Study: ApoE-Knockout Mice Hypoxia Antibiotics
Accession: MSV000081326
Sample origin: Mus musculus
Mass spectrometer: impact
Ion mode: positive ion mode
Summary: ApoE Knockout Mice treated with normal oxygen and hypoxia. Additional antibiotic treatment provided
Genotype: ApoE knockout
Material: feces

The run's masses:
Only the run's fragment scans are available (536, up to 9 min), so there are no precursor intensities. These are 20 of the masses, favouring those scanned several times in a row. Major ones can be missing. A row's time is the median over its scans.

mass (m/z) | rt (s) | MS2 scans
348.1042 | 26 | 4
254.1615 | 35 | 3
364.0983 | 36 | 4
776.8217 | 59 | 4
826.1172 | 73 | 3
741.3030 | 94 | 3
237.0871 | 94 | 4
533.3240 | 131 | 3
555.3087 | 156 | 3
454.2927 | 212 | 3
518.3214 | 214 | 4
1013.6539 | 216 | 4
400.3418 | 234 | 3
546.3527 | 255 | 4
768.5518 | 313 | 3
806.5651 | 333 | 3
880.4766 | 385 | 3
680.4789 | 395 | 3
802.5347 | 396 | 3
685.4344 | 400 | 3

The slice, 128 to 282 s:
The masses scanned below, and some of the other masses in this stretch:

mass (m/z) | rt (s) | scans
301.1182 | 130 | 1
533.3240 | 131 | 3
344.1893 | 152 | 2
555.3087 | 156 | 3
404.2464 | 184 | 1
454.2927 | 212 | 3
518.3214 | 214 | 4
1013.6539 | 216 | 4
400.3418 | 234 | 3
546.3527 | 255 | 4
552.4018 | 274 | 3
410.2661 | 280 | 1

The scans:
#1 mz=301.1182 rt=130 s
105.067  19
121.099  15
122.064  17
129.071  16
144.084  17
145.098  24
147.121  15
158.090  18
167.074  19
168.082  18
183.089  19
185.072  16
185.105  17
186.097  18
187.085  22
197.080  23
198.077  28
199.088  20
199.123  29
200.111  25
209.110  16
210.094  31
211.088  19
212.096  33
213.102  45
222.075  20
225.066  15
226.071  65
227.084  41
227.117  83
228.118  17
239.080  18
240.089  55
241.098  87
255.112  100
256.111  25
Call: Ion C16H17N2O4+, likely [M+H]+ of C16H16N2O4; structure open.
Peaks:
- 255.112 C15H15N2O2+ (CH2O2 lost)
- 241.098 C14H13N2O2+ (C2H4O2 lost)
- 240.089 C14H12N2O2+•
- 239.080 C14H11N2O2+ (C2H6O2 lost)
- 227.117 C14H15N2O+ (C2H2O3 lost)
- 225.066 C13H9N2O2+ (C3H8O2 lost)
- 222.075 C11H12NO4+ (C5H5N lost)
- 213.102 C13H13N2O+ (C3H4O3 lost)
- 199.123 C13H15N2+
- 199.088 C12H11N2O+
- 198.077 C9H12NO4+
- 197.080 C10H13O4+
- 185.072 C11H9N2O+
- 183.089 C9H13NO3+•
- 129.071 C10H9+
- 105.067 C3H9N2O2+

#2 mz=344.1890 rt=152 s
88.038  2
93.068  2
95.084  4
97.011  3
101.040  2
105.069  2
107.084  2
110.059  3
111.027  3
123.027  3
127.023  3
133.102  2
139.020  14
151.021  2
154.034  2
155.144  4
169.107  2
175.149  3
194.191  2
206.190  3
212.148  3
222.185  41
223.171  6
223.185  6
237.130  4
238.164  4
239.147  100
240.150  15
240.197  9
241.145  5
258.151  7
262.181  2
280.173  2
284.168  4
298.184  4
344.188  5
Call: Best ion formula, uncertain: C17H30NO4S+.
Peaks:
- 344.188 C17H30NO4S+ (precursor)
- 298.184 C16H28NO2S+ (CH2O2 lost)
- 284.168 C15H26NO2S+ (C2H4O2 lost)
- 258.151 C13H24NO2S+ (C4H6O2 lost)
- 239.147 C14H23OS+
- 237.130 C14H21OS+
- 222.185 C14H24NO+
- 139.020 C7H7OS+

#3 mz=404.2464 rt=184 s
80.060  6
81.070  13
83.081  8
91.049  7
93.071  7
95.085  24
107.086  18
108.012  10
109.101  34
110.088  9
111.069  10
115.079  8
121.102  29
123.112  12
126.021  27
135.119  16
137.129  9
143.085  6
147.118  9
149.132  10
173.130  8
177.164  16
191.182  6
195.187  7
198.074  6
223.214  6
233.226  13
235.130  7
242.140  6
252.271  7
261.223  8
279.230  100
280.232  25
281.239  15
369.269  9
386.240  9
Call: Ion formula C20H38NO5S+; adduct and structure open.
Peaks:
- 279.230 C18H31O2+
- 261.223 C15H33OS+
- 233.226 C17H29+
- 177.164 C13H21+
- 149.132 C11H17+
- 147.118 C11H15+
- 143.085 C11H11+
- 121.102 C9H13+
- 109.101 C8H13+
- 108.012 C2H6NO2S+
- 107.086 C8H11+
- 95.085 C7H11+
- 93.071 C7H9+
- 81.070 C6H9+

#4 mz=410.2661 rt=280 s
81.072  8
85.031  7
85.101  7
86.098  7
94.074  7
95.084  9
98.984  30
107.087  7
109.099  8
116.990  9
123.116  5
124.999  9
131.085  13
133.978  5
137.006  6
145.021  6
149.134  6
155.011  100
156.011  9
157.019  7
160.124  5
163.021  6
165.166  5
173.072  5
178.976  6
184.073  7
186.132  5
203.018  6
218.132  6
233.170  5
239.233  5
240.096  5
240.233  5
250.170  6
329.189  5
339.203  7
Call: Ion formula C19H41NO6P+; adduct and structure open.
Chance of each structure for C19H37O6P [M+NH4]+:
- 40% CPA(16:0/0:0), CCCCCCCCCCCCCCCC(=O)OCC1COP(=O)(O)O1
- 60% none of these
Peaks:
- 329.189 C17H30O4P+
- 240.233 C15H30NO+
- 184.073 C5H15NO4P+
- 155.011 C3H8O5P+
- 131.085 C10H11+
- 124.999 C2H6O4P+
- 123.116 C9H15+
- 98.984 H4O4P+
- 85.101 C6H13+

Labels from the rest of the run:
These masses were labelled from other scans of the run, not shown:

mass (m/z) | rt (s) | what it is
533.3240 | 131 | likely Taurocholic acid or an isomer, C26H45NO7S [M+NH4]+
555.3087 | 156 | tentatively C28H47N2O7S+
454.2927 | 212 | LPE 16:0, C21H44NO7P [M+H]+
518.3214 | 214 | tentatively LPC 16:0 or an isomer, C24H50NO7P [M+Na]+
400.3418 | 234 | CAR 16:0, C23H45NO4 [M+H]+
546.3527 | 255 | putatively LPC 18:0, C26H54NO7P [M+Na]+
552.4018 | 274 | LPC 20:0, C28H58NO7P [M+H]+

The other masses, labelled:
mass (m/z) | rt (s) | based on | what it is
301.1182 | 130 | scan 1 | probably C16H16N2O4 [M+H]+
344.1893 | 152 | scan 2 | tentatively C17H30NO4S+
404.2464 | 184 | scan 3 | C20H38NO5S+
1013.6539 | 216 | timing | probably [2M+Na]+ of the molecule that gives 518.3214 (tentatively LPC 16:0 or an isomer)
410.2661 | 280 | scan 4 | C19H41NO6P+

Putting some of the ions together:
- At 214 s, 2 masses probably come from one molecule, tentatively LPC 16:0 or an isomer (C24H50NO7P): 518.3214 [M+Na]+ and 1013.6539 [2M+Na]+.